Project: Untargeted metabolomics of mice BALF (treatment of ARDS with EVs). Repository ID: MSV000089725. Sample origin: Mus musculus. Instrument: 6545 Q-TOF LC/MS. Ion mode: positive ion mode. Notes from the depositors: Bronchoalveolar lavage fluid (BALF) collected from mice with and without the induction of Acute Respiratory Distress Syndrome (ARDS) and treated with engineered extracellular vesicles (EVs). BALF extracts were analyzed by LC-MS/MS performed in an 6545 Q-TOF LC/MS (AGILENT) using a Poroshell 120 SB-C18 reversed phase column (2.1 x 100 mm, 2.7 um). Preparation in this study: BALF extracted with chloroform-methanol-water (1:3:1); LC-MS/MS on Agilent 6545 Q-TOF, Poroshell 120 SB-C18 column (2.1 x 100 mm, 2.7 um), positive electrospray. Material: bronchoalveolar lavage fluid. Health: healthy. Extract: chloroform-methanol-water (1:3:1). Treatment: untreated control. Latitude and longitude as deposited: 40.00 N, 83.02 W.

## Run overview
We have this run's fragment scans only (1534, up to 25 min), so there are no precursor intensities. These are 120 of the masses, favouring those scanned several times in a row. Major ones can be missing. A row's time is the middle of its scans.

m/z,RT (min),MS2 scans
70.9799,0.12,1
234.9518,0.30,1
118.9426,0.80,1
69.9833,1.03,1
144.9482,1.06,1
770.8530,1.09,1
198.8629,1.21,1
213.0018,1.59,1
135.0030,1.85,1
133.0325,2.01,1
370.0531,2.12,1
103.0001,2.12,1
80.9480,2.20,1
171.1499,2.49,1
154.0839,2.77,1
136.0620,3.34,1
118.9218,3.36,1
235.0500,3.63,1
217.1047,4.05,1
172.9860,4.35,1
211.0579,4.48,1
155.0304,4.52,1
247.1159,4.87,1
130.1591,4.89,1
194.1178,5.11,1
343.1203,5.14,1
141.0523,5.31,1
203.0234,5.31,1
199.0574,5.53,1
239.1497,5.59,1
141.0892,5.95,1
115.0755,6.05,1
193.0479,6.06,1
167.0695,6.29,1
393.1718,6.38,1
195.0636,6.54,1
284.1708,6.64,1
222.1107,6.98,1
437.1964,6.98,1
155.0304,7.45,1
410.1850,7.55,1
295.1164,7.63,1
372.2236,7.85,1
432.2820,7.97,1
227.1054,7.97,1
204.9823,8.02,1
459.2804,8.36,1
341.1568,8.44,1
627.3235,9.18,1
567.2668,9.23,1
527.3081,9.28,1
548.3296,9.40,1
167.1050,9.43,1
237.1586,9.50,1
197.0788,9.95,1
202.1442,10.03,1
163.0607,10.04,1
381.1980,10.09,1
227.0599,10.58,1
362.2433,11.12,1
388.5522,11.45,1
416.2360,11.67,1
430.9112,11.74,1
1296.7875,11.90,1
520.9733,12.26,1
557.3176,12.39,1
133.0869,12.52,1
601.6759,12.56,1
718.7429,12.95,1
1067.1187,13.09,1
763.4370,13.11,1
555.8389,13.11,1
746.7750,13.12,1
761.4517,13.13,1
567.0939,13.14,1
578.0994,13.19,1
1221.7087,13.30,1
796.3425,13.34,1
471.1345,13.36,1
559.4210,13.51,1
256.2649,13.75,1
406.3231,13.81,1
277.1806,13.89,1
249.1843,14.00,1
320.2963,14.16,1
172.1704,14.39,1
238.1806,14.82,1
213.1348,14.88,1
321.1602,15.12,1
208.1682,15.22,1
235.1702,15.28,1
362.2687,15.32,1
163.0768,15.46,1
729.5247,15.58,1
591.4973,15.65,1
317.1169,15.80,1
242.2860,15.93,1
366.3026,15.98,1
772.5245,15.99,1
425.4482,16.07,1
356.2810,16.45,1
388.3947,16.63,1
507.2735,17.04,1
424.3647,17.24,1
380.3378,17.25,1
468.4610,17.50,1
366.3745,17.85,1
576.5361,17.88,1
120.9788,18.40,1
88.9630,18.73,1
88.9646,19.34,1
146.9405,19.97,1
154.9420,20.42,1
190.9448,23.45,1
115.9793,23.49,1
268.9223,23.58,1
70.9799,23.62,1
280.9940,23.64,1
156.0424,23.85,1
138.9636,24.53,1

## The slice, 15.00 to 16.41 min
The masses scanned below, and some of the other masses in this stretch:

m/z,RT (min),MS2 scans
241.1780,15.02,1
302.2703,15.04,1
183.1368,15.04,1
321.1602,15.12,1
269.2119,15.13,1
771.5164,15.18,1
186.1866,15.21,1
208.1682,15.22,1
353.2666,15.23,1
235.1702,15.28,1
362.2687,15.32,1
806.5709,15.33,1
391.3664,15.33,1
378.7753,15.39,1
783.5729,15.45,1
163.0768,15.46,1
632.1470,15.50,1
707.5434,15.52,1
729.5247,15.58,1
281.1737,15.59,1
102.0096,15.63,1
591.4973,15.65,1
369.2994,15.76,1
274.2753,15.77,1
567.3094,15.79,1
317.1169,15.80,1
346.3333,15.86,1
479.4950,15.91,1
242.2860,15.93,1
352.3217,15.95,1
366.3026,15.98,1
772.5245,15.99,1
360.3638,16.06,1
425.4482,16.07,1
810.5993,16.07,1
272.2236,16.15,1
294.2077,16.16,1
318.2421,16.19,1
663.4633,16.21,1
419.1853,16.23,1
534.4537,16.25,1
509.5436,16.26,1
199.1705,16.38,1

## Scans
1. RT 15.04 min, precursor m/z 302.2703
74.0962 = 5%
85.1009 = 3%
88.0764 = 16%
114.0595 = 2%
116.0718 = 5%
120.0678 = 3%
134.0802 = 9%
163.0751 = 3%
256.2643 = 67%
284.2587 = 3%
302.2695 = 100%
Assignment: Ion C17H36NO3+, likely [M+H]+ of C17H35NO3; structure open. Confidence 0.96. Class: Carboxylic acids and derivatives.
Annotated peaks:
- 74.0962: C4H12N+
- 85.1009: C6H13+
- 88.0764: C4H10NO+
- 116.0718: C5H10NO2+
- 256.2643: C16H34NO+ loss of CH2O2
- 284.2587: C17H34NO2+ loss of H2O
- 302.2695: C17H36NO3+ precursor

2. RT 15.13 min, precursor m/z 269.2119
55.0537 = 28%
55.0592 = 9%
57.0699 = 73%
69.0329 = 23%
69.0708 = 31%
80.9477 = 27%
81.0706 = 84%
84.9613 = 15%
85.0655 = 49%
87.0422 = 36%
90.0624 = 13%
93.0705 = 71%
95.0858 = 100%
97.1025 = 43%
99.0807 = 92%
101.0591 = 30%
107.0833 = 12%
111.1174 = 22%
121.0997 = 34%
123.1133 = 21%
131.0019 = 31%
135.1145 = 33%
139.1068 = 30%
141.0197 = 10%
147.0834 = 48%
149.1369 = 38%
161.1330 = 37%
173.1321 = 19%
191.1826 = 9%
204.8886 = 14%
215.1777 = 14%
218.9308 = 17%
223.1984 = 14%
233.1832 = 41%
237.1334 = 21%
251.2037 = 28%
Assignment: The ion is C16H29O3+. Confidence 0.96.
Annotated peaks:
- 55.0537: C4H7+
- 57.0699: C4H9+
- 69.0329: C4H5O+
- 69.0708: C5H9+
- 81.0706: C6H9+
- 85.0655: C5H9O+
- 93.0705: C7H9+
- 95.0858: C7H11+
- 99.0807: C6H11O+
- 101.0591: C5H9O2+
- 111.1174: C8H15+
- 173.1321: C13H17+

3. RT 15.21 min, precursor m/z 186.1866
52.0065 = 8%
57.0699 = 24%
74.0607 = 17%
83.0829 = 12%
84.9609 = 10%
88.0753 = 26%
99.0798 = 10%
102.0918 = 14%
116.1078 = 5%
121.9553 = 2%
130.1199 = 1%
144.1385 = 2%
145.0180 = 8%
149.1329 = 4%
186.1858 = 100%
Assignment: Ion C11H24NO+, likely [M+H]+ of C11H23NO; structure open. Confidence 0.94.
Annotated peaks:
- 57.0699: C4H9+
- 74.0607: C3H8NO+
- 88.0753: C4H10NO+ loss of C7H14
- 99.0798: C6H11O+ loss of C5H13N
- 102.0918: C5H12NO+ loss of C6H12
- 116.1078: C6H14NO+ loss of C5H10
- 144.1385: C8H18NO+ loss of C3H6
- 186.1858: C11H24NO+ precursor

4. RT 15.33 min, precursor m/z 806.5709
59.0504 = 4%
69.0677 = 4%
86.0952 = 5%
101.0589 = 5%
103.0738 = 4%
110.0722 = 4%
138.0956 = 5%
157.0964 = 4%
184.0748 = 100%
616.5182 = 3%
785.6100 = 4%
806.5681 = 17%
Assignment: [M+H]+ of PC 38:6, C46H80NO8P (rule-based lipid annotation).

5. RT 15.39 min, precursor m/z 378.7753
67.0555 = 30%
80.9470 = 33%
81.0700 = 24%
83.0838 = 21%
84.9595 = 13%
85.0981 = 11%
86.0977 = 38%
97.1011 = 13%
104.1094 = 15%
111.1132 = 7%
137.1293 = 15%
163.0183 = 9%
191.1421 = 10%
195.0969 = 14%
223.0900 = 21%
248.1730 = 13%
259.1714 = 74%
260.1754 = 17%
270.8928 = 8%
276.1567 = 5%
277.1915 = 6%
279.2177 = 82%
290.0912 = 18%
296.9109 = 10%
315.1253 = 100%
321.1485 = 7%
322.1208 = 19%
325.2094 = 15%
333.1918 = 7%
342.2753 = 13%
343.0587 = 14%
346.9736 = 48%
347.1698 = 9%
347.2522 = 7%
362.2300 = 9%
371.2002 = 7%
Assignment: No confident formula. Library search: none.

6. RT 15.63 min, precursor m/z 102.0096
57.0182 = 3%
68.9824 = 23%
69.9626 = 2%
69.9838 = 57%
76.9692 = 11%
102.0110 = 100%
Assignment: Likely inorganic or metal-containing ion. Confidence 0.80.

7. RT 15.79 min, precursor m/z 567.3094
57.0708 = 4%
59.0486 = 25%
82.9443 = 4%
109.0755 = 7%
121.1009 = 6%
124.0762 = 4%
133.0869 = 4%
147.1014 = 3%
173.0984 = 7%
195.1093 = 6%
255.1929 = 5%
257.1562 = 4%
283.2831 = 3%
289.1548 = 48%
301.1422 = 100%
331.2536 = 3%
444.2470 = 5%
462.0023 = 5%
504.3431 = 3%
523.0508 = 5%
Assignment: No confident formula. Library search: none.

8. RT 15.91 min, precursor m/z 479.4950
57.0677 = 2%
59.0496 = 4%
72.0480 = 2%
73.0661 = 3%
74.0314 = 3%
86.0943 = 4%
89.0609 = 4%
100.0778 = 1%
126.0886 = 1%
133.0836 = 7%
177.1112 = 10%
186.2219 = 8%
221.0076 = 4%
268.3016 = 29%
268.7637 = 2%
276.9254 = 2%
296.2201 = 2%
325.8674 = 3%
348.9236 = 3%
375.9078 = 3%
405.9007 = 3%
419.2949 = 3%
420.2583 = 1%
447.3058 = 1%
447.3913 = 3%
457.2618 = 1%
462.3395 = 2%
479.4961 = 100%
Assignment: Ion C31H63N2O+, likely [M+H]+ of C31H62N2O; structure open. This scan alone may not settle the call. Confidence 0.88.
Chance of each structure for C31H62N2O [M+H]+:
- CCCCCCCCC=CCCCCCCCCNC(=O)NCCCCCCCCCCCC (in silico): 15%
- not listed: 85%
Annotated peaks:
- 59.0496: C3H7O+
- 186.2219: C12H28N+
- 268.3016: C18H38N+
- 479.4961: C31H63N2O+ precursor

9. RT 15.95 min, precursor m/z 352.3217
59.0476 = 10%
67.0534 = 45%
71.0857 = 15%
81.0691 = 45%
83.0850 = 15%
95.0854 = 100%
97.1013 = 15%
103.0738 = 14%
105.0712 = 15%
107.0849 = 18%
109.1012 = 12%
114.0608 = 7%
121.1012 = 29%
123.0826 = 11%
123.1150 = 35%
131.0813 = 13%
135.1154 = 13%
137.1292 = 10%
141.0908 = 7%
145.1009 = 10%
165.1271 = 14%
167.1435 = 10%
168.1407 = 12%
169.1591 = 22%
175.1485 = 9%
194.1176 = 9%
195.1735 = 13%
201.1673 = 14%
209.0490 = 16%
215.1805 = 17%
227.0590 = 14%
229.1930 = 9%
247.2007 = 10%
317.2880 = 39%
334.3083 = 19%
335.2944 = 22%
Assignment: The ion is C22H42NO2+. Confidence 0.96.
Annotated peaks:
- 71.0857: C5H11+
- 81.0691: C6H9+
- 83.0850: C6H11+
- 95.0854: C7H11+
- 97.1013: C7H13+
- 107.0849: C8H11+
- 109.1012: C8H13+
- 121.1012: C9H13+
- 141.0908: C8H13O2+
- 145.1009: C11H13+
- 165.1271: C11H17O+
- 167.1435: C11H19O+
- 169.1591: C11H21O+
- 175.1485: C13H19+
- 335.2944: C22H39O2+ loss of NH3

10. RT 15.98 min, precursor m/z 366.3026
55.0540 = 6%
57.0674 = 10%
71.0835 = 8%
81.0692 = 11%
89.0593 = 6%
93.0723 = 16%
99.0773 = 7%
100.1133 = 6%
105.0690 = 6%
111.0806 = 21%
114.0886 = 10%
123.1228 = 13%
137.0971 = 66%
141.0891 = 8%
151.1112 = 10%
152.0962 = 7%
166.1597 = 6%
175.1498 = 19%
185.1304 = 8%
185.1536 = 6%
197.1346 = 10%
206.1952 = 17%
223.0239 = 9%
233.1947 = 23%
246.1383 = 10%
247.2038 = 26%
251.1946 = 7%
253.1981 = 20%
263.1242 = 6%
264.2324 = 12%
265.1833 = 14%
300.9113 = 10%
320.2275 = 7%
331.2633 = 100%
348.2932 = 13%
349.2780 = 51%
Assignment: The ion is C22H40NO3+.

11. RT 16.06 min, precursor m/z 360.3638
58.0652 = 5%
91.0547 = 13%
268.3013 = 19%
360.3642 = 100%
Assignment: [M]+ of C25H46N: Cetalkonium, CCCCCCCCCCCCCCCC[N+](C)(C)Cc1ccccc1, or an isomer much like it. Confidence 0.97. Class: Benzene and substituted derivatives.
Annotated peaks:
- 58.0652: C3H8N+
- 91.0547: C7H7+
- 268.3013: C18H38N+ loss of C7H8
- 360.3642: C25H46N+ precursor

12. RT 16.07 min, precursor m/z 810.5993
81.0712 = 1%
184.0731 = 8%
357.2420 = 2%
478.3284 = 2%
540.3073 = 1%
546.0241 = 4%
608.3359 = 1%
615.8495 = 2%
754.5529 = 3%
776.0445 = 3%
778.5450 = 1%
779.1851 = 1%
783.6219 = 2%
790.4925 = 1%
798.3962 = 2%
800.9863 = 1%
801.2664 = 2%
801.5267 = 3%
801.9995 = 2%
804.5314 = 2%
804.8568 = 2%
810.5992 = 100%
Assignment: PC 38:4, C46H84NO8P, [M+H]+; phosphatidylcholine by its class-specific fragments. Sum composition; the individual chains are not resolved.
Annotated peaks:
- 184.0731: C5H15NO4P+
- 478.3284: C24H49NO6P+
- 540.3073: C28H47NO7P+
- 810.5992: C46H85NO8P+ precursor

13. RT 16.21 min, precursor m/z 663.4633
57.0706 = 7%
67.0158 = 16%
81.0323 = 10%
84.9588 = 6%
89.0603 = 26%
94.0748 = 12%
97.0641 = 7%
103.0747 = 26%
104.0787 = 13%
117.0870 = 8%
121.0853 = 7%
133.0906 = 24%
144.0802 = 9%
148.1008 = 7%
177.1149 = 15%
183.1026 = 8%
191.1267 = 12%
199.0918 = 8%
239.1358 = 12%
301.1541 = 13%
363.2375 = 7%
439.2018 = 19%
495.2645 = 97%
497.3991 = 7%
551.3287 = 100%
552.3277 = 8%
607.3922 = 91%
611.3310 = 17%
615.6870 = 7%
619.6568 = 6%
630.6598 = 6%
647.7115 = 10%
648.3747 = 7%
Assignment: No confident formula. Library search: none.

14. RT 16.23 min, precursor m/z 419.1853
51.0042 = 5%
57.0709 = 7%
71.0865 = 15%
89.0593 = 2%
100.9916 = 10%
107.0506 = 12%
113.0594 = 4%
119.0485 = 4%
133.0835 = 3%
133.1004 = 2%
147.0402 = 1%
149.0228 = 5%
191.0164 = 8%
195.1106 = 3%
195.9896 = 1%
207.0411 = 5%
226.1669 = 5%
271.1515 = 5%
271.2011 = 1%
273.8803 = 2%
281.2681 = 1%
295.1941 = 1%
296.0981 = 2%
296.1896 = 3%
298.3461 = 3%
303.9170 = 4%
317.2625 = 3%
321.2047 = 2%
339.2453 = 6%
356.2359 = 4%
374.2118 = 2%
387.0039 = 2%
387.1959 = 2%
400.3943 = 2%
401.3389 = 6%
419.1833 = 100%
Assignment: Ion formula probably C24H28NaO5+. This ion alone may not settle the call.

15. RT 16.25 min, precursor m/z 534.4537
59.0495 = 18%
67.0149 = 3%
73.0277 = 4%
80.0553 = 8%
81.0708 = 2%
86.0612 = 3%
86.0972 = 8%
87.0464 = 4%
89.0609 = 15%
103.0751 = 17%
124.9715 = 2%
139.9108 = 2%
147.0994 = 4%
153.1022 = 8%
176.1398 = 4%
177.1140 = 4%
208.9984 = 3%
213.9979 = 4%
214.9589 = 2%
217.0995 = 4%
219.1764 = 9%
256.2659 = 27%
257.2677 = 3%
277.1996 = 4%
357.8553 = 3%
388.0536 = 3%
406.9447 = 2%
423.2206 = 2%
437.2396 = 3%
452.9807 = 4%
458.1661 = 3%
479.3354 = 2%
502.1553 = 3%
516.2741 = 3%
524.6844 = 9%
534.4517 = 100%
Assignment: No confident formula. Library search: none.

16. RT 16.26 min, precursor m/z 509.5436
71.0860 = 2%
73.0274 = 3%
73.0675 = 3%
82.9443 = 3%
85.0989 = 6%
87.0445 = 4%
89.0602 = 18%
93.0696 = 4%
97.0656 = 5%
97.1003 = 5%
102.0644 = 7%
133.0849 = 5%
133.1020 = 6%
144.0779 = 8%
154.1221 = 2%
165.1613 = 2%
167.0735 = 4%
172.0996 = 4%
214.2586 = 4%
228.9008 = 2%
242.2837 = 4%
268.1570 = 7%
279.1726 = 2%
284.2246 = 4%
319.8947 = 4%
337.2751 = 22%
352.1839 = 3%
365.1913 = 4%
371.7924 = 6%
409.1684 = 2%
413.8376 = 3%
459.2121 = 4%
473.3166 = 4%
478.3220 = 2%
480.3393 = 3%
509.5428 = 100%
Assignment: No confident formula. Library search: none.

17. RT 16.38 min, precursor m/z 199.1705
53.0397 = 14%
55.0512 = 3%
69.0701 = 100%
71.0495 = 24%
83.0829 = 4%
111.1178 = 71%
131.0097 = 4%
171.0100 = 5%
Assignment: The ion is C12H23O2+. Confidence 1.00.
Chance of each structure for C12H24O3 [M+H-H2O]+:
- CC(C)C(=O)OCC(C)(C)C(O)C(C)C: 16%
- not listed: 84%
Annotated peaks:
- 69.0701: C5H9+
- 71.0495: C4H7O+
- 111.1178: C8H15+ loss of C4H8O2

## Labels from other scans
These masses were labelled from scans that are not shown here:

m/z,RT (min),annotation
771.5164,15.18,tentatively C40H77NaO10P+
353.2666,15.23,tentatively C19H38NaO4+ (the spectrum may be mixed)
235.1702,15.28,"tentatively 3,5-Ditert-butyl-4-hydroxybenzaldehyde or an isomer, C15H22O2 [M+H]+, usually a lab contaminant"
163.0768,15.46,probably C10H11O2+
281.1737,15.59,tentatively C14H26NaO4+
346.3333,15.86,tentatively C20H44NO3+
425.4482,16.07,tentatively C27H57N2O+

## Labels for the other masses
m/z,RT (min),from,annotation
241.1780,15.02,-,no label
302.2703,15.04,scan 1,probably C17H35NO3 [M+H]+
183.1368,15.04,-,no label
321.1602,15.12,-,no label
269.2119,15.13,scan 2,C16H29O3+
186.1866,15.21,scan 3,probably C11H23NO [M+H]+
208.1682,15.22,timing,probably [M+Na]+ of the molecule that gives 186.1866 (C11H23NO)
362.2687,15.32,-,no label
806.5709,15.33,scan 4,"PC 38:6, C46H80NO8P [M+H]+"
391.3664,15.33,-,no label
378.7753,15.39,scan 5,no label
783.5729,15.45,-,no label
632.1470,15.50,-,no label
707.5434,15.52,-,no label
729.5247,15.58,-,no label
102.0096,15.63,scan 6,probably an inorganic or metal-containing ion
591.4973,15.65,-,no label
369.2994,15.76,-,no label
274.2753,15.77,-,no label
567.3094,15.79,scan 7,no label
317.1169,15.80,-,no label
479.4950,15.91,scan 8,probably C31H62N2O [M+H]+
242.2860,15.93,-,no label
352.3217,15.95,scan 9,C22H42NO2+
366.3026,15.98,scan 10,probably C22H40NO3+
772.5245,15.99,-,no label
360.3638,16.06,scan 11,"Cetalkonium or an isomer, C25H46N [M]+, usually a lab contaminant"
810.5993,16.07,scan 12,"PC 38:4, C46H84NO8P [M+H]+"
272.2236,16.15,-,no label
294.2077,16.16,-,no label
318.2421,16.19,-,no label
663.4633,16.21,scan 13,no label
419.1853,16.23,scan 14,tentatively C24H28NaO5+
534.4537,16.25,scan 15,no label
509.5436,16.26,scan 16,no label
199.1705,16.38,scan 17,C12H23O2+

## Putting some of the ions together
- At 15.21 min, 2 masses probably come from one molecule, C11H23NO: 186.1866 [M+H]+ and 208.1682 [M+Na]+.